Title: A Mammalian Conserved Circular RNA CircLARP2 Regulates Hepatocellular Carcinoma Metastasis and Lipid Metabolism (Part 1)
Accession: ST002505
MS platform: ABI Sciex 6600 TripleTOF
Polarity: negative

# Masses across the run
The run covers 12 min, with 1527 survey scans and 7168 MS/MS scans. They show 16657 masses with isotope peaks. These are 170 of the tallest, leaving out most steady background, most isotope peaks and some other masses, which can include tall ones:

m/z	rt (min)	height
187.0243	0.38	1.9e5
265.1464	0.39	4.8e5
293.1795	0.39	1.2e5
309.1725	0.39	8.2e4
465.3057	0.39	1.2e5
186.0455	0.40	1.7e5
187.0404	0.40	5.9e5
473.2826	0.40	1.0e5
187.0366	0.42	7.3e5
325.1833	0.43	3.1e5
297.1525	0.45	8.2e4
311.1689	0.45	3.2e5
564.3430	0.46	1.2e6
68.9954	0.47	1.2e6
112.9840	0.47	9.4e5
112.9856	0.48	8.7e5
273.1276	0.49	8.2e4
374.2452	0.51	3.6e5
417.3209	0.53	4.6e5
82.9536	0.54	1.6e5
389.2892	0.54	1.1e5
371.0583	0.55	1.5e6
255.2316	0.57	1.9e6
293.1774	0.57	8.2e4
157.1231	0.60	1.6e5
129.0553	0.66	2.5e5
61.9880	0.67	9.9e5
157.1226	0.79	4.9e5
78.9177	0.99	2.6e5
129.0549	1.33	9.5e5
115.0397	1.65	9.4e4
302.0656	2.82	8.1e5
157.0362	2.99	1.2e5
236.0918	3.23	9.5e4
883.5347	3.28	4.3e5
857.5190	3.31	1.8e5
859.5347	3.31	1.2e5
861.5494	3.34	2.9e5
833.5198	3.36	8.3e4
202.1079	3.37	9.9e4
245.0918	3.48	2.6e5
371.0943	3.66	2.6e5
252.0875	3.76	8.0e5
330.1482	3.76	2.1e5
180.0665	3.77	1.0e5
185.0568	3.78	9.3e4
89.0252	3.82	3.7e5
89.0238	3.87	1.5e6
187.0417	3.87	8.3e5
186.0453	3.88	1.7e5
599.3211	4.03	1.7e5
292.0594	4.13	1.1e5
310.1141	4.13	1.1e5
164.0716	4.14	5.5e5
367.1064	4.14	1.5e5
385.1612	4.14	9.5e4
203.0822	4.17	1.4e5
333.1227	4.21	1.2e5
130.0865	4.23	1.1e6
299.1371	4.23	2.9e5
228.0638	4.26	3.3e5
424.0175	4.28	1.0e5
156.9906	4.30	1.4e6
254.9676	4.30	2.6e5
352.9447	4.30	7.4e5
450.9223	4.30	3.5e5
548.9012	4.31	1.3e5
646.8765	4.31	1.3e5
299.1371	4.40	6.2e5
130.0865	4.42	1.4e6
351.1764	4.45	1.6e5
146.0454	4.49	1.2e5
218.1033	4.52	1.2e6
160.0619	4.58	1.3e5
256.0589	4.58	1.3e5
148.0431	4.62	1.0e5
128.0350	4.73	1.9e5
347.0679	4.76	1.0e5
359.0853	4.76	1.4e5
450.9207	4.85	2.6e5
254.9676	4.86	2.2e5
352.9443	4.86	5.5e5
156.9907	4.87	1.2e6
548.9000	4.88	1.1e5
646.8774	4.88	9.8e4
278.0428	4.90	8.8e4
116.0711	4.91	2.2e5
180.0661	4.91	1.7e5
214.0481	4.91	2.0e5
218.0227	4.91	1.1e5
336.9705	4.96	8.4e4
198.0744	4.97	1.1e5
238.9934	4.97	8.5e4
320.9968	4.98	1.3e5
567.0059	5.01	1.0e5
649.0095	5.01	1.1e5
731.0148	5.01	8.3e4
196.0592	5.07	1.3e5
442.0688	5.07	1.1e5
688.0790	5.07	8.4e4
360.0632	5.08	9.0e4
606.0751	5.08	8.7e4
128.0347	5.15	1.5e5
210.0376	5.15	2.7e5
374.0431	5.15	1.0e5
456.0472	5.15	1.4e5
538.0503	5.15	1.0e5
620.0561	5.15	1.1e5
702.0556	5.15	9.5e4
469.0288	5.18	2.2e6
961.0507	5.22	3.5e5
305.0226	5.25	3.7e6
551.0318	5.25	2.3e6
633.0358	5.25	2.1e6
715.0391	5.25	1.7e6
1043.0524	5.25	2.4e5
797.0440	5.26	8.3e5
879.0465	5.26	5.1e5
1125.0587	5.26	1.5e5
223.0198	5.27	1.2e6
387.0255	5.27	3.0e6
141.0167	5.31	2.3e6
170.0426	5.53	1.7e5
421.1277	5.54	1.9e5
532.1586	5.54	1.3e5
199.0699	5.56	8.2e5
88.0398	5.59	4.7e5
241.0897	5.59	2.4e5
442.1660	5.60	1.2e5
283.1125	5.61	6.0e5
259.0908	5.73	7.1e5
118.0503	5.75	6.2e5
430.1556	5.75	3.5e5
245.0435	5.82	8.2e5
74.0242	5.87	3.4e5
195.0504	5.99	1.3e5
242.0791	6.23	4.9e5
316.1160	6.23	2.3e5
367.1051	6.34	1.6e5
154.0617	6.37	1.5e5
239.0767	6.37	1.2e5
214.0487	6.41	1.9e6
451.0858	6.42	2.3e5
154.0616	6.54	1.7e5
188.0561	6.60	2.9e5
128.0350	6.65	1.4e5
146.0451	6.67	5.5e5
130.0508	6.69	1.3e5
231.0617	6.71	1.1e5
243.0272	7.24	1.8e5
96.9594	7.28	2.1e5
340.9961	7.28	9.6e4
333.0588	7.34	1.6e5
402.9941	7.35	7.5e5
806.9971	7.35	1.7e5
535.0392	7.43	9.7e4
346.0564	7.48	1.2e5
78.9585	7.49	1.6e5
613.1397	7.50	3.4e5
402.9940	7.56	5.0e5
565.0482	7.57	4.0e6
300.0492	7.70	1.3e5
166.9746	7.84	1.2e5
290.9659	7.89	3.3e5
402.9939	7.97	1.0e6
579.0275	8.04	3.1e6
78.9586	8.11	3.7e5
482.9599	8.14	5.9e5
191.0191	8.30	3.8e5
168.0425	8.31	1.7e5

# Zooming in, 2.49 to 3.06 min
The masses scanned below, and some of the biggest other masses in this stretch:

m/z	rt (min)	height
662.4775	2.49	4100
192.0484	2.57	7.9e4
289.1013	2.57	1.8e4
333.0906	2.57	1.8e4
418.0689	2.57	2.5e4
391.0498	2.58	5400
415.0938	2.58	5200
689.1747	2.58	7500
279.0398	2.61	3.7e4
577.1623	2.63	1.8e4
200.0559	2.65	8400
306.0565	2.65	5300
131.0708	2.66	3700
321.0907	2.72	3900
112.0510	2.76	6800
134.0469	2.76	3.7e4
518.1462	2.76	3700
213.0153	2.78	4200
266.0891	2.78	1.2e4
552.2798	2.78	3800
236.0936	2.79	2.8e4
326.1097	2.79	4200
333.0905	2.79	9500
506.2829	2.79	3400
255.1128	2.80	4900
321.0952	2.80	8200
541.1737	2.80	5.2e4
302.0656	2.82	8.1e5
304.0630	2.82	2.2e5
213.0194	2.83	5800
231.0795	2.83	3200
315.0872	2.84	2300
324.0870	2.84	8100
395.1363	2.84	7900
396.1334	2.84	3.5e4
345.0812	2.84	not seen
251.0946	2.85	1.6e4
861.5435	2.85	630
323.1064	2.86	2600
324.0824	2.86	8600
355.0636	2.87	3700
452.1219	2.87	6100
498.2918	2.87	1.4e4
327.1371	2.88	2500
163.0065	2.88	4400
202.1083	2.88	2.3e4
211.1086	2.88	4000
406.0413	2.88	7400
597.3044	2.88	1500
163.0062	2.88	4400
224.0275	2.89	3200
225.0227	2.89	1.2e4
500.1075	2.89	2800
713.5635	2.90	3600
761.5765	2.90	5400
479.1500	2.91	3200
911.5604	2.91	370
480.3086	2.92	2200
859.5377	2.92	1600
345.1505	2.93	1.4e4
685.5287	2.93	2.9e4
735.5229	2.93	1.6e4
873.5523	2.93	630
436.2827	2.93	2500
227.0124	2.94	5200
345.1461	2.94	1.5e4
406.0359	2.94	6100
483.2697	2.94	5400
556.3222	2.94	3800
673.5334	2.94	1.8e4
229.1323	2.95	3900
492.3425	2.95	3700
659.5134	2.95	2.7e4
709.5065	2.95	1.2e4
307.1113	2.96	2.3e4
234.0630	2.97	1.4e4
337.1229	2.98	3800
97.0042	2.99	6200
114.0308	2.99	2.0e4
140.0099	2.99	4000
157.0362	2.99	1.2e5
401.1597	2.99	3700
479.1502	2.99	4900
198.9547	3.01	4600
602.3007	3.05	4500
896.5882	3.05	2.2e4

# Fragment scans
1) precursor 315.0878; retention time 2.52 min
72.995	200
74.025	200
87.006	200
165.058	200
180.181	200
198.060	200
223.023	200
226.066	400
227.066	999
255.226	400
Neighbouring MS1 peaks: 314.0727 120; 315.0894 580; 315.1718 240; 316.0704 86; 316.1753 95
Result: Best ion formula, uncertain: C17H15O6-. A better scan would help confirm this. Much of the strong signal is not assigned to this ion.

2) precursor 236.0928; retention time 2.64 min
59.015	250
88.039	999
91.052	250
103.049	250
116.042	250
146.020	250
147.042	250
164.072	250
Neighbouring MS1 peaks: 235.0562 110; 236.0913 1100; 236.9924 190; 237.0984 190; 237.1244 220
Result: Ion formula C12H14NO4-; adduct and structure open. Much of the strong signal is not assigned to this ion.

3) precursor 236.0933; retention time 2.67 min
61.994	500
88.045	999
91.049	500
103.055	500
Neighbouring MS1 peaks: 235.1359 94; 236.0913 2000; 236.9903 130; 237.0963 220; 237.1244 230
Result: Best ion formula, uncertain: C12H14NO4-. Much of the strong signal is not assigned to this ion.

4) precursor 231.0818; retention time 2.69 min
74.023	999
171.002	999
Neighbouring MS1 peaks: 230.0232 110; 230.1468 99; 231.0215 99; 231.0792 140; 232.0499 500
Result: C9H15N2O3S-; most likely C9H16N2O3S as [M-H]-. No structure assigned. Likely class: Carboxylic acids and derivatives. A better scan would help confirm this. The spectrum may be mixed.
Peaks:
- 74.023 = C2H4NO2- loss of C7H11NOS
Chance of each structure for C9H16N2O3S [M-H]-:
- 0.07 CCCC1NC(C(=O)NCC(=O)O)CS1 (in silico)
- 0.04 CC(C)C1NC(C(=O)NCC(=O)O)CS1 (in silico)
- 0.03 CC1NC(C(=O)NCC(=O)O)C(C)(C)S1 (in silico)
- 0.86 none of these

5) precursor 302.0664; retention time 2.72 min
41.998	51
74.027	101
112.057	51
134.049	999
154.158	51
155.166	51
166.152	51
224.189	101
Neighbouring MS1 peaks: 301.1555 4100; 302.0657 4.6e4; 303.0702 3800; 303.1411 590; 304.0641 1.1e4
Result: Likely Adenosine, Nc1ncnc2c1ncn2C1OC(CO)C(O)C1O or a close isomer (C10H13N5O4, [M+Cl]-). This ion alone may not settle the call.
Peaks:
- 41.998 = CNO-
- 134.049 = C4H9ClN3- loss of C6H4N2O4

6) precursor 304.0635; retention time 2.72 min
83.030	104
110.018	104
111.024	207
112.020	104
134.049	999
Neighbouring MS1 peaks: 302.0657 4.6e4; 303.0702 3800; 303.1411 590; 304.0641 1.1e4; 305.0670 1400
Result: [M+Cl]- of C10H13N5O4; best candidate, uncertain: Adenosine, Nc1ncnc2c1ncn2C1OC(CO)C(O)C1O. The selected precursor is its M+2 isotope peak.

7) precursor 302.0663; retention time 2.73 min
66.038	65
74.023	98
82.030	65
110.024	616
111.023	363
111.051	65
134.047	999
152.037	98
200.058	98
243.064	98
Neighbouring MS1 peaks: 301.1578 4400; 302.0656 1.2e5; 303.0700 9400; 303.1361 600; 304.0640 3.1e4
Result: Likely Adenosine, Nc1ncnc2c1ncn2C1OC(CO)C(O)C1O or a close isomer (C10H13N5O4, [M+Cl]-). This ion alone may not settle the call.
Peaks:
- 82.030 = C4H4NO-
- 110.024 = C5H4NO2- loss of C5H9ClN4O2
- 243.064 = C9H12ClN4O2- loss of CHNO2

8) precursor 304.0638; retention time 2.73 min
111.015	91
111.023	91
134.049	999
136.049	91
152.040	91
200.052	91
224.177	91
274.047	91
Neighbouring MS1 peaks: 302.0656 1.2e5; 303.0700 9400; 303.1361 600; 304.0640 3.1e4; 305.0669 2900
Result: Likely Adenosine, Nc1ncnc2c1ncn2C1OC(CO)C(O)C1O (C10H13N5O4, [M+Cl]-). The selected precursor is its M+2 isotope peak.

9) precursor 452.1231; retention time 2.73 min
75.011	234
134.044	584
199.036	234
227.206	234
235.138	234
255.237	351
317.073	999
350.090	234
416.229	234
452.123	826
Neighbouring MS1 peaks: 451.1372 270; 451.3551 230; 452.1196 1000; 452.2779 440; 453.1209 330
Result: No confident formula. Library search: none.

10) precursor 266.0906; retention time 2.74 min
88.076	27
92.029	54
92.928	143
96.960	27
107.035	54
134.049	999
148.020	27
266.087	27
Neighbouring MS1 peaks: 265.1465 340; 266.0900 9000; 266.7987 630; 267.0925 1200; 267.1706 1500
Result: Elutes with scan 5, and the two masses fit one molecule, C10H13N5O4, as [M+Cl]- there and [M-H]- here. Likely Adenosine, Nc1ncnc2c1ncn2C1OC(CO)C(O)C1O (C10H13N5O4, [M-H]-).
Chance of each structure for C10H13N5O4 [M-H]-:
- 0.77 Adenosine, Nc1ncnc2c1ncn2C1OC(CO)C(O)C1O
- 0.23 none of these

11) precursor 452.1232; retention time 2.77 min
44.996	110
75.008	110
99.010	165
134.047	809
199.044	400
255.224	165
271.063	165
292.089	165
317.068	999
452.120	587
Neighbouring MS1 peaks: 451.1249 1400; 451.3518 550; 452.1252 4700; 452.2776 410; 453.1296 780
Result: Small ions: 99.010 C4H3O3-, 75.008 C2H3O3-. Formula candidates: C20H22NO11-, score 0.17. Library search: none.

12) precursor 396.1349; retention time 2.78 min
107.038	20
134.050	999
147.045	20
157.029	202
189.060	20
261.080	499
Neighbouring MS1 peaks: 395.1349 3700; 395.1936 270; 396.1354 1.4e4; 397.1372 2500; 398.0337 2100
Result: No confident formula. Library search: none.

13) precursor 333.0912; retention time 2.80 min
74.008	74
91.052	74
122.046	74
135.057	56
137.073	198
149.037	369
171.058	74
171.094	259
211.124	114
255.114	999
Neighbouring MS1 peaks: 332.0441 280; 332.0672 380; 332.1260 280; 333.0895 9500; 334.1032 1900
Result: C16H17N2O4S-; most likely C16H18N2O4S as [M-H]-. No structure assigned.
Peaks:
- 74.008 = C2H4NS-
- 91.052 = C2H7N2O2-
- 122.046 = C3H8NO4-
- 135.057 = C7H7N2O- loss of C9H10O3S
- 149.037 = C7H5N2O2- loss of C9H12O2S
- 171.058 = C10H7N2O- loss of C6H10O3S
- 211.124 = C14H15N2- loss of C2H2O4S
- 255.114 = C15H15N2O2- loss of CH2O2S
Chance of each structure for C16H18N2O4S [M-H]-:
- 0.35 benzylpenicillenic acid, CC(C)(S)C(NC=C1N=C(Cc2ccccc2)OC1=O)C(=O)O
- 0.19 Penicillin G, CC1(C)SC2C(NC(=O)Cc3ccccc3)C(=O)N2C1C(=O)O
- 0.06 benzylpenillic acid, CC1(C)SC2C(C(=O)O)N=C(Cc3ccccc3)N2C1C(=O)O
- 0.04 CC1(C)SC(C2N=C(Cc3ccccc3)OC2=O)NC1C(=O)O
- 0.36 none of these

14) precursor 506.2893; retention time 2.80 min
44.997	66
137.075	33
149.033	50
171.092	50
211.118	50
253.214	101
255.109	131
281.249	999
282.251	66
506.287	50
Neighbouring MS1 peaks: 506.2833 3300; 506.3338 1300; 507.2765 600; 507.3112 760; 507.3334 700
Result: C24H45NO8P-; most likely C24H46NO8P as [M-H]-. No structure assigned. Likely class: Glycerophospholipids.
Peaks:
- 44.997 = CHO2-
- 281.249 = C18H33O2-
- 506.287 = C24H45NO8P- (precursor)
Chance of each structure for C24H46NO8P [M-H]-:
- 0.15 CCCCCCCCC=CCCCCCCCC(=O)OCC(COP(=O)(O)OCCN)OC=O (in silico)
- 0.08 CCCCCCCCC=CCCCCCCCC(=O)OC(COC=O)COP(=O)(O)OCCN (in silico)
- 0.77 none of these

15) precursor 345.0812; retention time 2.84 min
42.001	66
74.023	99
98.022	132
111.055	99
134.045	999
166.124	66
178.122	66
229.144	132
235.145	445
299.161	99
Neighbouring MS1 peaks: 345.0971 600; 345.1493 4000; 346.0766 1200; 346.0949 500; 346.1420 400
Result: Small ions: 74.023 C2H4NO2-. No confident formula. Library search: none.

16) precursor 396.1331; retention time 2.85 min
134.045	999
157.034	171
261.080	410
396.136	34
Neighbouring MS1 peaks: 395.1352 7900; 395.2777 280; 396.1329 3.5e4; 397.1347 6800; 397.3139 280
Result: Formula candidates: C15H26NO9S-, score 0.48. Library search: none.

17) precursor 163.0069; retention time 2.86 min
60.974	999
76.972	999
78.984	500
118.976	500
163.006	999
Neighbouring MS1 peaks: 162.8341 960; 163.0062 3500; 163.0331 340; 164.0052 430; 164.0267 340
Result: Likely inorganic or metal-containing ion.

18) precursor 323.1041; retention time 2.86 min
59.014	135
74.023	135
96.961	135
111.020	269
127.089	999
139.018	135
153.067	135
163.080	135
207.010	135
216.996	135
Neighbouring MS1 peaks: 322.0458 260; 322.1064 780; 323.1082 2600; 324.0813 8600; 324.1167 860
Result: Small ions: 127.089 C6H11N2O-, 74.023 C2H4NO2-, 59.014 C2H3O2-. Formula candidates: C10H19N4O6S-, score 0.11. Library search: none.

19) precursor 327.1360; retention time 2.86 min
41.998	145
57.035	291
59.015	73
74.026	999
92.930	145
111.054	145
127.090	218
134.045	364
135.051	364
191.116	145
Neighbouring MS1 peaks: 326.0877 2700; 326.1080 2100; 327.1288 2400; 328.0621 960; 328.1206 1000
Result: Small ions: 74.026 C2H4NO2-, 59.015 C2H3O2-, 57.035 C3H5O-. Often a marker: 74.026 (glycinate); isomers are possible. No confident formula. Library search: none.

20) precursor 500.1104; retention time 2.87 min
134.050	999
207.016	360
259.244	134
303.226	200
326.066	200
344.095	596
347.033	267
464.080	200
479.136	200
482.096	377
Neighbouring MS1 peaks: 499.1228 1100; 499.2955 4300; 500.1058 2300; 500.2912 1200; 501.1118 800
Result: Neutral losses: H2O to 482.096. Formula candidates: C24H17F3N3O6-, score 0.20. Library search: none.

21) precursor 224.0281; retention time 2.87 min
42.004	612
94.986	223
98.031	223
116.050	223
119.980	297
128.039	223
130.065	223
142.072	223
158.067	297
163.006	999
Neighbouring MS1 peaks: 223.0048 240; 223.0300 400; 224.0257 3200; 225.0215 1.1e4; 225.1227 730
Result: Neutral losses: C5H7NO3 to 94.986. No confident formula. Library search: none.

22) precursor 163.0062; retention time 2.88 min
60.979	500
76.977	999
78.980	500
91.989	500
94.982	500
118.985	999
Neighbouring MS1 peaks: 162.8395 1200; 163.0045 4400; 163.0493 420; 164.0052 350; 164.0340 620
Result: Likely inorganic or metal-containing ion.

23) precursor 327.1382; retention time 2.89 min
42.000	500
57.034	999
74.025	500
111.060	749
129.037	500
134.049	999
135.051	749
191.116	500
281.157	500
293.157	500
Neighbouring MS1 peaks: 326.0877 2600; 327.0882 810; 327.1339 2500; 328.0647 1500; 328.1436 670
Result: Small ions: 74.025 C2H4NO2-, 57.034 C3H5O-. Often a marker: 74.025 (glycinate); isomers are possible. No confident formula. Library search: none.

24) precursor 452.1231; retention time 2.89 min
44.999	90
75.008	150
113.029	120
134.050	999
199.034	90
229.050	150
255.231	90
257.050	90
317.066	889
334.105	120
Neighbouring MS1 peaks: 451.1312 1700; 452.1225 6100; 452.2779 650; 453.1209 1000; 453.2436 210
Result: Small ions: 75.008 C2H3O3-. No confident formula. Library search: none.

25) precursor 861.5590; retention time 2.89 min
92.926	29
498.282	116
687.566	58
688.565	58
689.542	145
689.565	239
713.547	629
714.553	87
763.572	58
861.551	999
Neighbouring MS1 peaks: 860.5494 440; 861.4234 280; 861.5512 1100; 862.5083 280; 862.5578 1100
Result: Tentatively the lipid PI 36:2 (C45H83O13P, [M-H]-). A better scan would help confirm this.
Peaks:
- 689.542 = C39H78O7P- loss of C6H4O6
- 763.572 = C45H79O9- loss of H3PO4
- 861.551 = C45H82O13P- (precursor)

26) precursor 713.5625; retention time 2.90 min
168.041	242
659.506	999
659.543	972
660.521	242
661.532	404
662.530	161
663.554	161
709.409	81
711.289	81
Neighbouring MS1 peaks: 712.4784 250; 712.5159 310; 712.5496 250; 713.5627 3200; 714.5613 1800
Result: Best ion formula, uncertain: C40H78N2O6P-. This ion alone may not settle the call.
Peaks:
- 659.543 = C38H76O6P- loss of C2H2N2
- 661.532 = C36H74N2O6P- loss of C4H4

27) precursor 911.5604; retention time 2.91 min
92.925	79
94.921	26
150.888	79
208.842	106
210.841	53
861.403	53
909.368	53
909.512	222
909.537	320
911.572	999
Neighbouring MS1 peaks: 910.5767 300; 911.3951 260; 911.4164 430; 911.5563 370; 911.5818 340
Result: Best ion formula, uncertain: C49H84O13P-. The spectrum may be mixed.

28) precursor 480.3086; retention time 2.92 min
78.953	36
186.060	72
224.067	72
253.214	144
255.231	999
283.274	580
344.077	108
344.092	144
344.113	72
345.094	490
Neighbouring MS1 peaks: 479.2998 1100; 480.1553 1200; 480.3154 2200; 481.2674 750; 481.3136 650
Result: C25H42N3O6-; most likely C25H43N3O6 as [M-H]-. No structure assigned.
Peaks:
- 224.067 = C9H10N3O4-
- 283.274 = C17H35N2O- loss of C8H7NO5
Chance of each structure for C25H43N3O6 [M-H]-:
- 0.44 P-Ara-C, CCCCCCCCCCCCCCCC(=O)OCC1OC(n2ccc(N)nc2=O)C(O)C1O
- 0.09 CCCCCCCCCCCCCCCC(=O)OC1C(O)C(CO)OC1n1ccc(N)nc1=O
- 0.08 CCCCCCCCCCCCCCCC(=O)OC1C(CO)OC(n2ccc(N)nc2=O)C1O
- 0.39 none of these

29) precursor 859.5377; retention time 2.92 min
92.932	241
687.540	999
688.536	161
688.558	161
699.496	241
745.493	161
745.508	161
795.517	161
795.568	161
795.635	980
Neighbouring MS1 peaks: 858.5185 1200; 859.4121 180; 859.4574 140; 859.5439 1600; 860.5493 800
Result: Probably PI 36:3, C45H81O13P, as [M-H]-.
Peaks:
- 687.540 = C39H75O9- loss of C6H5O4P
- 699.496 = C39H72O8P- loss of C6H8O5
- 745.493 = C43H69O10-
- 795.517 = C44H76O10P- loss of CH2O2 + H2O

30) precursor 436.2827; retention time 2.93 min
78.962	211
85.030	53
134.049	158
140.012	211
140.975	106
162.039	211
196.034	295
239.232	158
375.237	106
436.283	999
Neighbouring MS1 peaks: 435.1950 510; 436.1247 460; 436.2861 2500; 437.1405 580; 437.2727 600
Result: Best ion formula, uncertain: C21H43NO6P-.

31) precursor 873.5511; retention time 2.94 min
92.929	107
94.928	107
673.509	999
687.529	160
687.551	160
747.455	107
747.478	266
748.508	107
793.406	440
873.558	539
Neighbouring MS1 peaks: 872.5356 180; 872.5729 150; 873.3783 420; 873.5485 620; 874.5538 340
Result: Best ion formula, uncertain: C43H81F3N2O10P-. This ion alone may not settle the call.

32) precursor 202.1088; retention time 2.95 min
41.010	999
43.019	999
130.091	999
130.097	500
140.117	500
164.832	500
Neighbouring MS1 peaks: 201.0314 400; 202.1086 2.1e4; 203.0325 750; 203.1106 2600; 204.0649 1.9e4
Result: Ion formula C9H16NO4-; adduct and structure open. A better scan would help confirm this. Much of the strong signal is not assigned to this ion.

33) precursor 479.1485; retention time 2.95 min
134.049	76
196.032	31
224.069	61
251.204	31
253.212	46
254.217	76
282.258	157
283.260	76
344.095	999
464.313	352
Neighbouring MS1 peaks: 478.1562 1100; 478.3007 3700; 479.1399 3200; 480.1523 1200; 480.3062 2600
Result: Best ion formula, uncertain: C30H23O6-. May be an in-source fragment. Much of the strong signal is not assigned to this ion.

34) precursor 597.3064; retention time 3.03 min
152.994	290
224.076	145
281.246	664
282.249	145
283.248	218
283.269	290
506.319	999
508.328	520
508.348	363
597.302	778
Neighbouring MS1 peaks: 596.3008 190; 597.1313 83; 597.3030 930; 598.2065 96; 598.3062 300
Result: Best ion formula, uncertain: C27H50O12P-. The call may need more than this one scan.

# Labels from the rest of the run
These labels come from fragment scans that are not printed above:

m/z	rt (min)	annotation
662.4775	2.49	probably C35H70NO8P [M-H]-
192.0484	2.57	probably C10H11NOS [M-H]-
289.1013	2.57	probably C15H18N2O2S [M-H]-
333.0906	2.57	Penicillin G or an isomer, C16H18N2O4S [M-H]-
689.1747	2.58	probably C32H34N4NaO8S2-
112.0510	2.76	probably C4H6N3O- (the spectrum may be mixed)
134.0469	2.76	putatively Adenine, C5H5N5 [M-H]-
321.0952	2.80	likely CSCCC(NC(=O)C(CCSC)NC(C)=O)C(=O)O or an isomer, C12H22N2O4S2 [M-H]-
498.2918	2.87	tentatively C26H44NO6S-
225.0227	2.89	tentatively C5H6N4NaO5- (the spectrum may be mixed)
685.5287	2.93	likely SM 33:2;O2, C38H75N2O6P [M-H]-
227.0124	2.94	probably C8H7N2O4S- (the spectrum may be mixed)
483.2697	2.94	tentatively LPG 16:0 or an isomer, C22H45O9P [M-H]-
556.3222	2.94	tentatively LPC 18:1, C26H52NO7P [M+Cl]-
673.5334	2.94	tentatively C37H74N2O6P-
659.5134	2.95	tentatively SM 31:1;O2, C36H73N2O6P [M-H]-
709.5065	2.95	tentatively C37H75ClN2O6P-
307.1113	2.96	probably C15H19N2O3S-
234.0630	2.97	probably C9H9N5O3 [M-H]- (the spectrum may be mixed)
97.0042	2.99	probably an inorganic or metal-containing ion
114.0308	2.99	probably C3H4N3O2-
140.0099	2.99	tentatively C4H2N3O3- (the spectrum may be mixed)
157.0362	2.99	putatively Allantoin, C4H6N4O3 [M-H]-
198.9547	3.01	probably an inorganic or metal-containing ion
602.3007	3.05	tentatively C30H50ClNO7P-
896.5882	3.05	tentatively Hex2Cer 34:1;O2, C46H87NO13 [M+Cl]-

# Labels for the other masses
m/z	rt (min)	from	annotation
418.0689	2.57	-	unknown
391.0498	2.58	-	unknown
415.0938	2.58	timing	probably [M-H+CH3COONa]- of the molecule that gives 333.0906 (Penicillin G or an isomer)
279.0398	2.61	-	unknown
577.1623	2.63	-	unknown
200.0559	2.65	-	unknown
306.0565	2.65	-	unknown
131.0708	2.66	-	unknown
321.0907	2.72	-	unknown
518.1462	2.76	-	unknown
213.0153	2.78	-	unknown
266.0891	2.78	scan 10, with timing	probably [M-H]- of the molecule that gives 302.0656 (likely Adenosine or an isomer)
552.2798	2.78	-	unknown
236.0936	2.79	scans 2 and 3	probably C12H14NO4- (the spectrum may be mixed)
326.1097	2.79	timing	probably [M+CH3COO]- of the molecule that gives 302.0656 (likely Adenosine or an isomer)
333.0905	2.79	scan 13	probably C16H18N2O4S [M-H]-
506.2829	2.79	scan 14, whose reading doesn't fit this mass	unknown
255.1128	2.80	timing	probably an in-source fragment of the molecule that gives 333.0905 (C16H18N2O4S)
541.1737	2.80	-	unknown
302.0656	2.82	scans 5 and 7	likely Adenosine or an isomer, C10H13N5O4 [M+Cl]-
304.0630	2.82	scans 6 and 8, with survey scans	probably an isotope peak of 302.0656
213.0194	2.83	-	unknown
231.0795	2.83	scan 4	probably C9H16N2O3S [M-H]- (the spectrum may be mixed)
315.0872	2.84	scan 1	tentatively C17H15O6- (the spectrum may be mixed)
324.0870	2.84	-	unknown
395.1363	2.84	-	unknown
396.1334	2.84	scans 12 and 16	unknown
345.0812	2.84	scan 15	unknown
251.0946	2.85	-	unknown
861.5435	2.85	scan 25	tentatively PI 36:2, C45H83O13P [M-H]-
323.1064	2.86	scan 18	unknown
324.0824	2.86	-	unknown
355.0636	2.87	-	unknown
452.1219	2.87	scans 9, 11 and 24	unknown
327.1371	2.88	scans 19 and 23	unknown
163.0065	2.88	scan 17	probably an inorganic or metal-containing ion
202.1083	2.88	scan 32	probably C9H16NO4- (the spectrum may be mixed)
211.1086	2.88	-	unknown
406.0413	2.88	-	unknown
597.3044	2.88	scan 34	tentatively C27H50O12P-
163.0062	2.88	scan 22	probably an inorganic or metal-containing ion
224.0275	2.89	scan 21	unknown
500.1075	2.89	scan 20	unknown
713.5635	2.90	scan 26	tentatively C40H78N2O6P-
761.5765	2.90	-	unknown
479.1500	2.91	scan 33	tentatively C30H23O6- (the spectrum may be mixed)
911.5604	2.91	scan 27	tentatively C49H84O13P- (the spectrum may be mixed)
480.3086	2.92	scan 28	probably C25H43N3O6 [M-H]-
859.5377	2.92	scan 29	likely PI 36:3, C45H81O13P [M-H]-
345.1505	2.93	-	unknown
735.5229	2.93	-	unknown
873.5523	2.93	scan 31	tentatively C43H81F3N2O10P-
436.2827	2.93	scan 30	tentatively C21H43NO6P-
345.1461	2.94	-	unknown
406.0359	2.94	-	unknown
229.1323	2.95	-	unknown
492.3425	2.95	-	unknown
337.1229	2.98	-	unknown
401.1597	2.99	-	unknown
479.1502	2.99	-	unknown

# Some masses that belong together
- At 2.57 min, 2 masses probably come from one molecule, Penicillin G or an isomer (C16H18N2O4S): 333.0906 [M-H]- and 415.0938 [M-H+CH3COONa]-.
- At 2.79 min, 2 masses probably come from one molecule, C16H18N2O4S: 333.0905 [M-H]- and 255.1128 fragment.
- At 2.82 min, 3 masses probably come from one molecule, likely Adenosine or an isomer (C10H13N5O4): 302.0656 [M+Cl]-, 266.0891 [M-H]- and 326.1097 [M+CH3COO]-.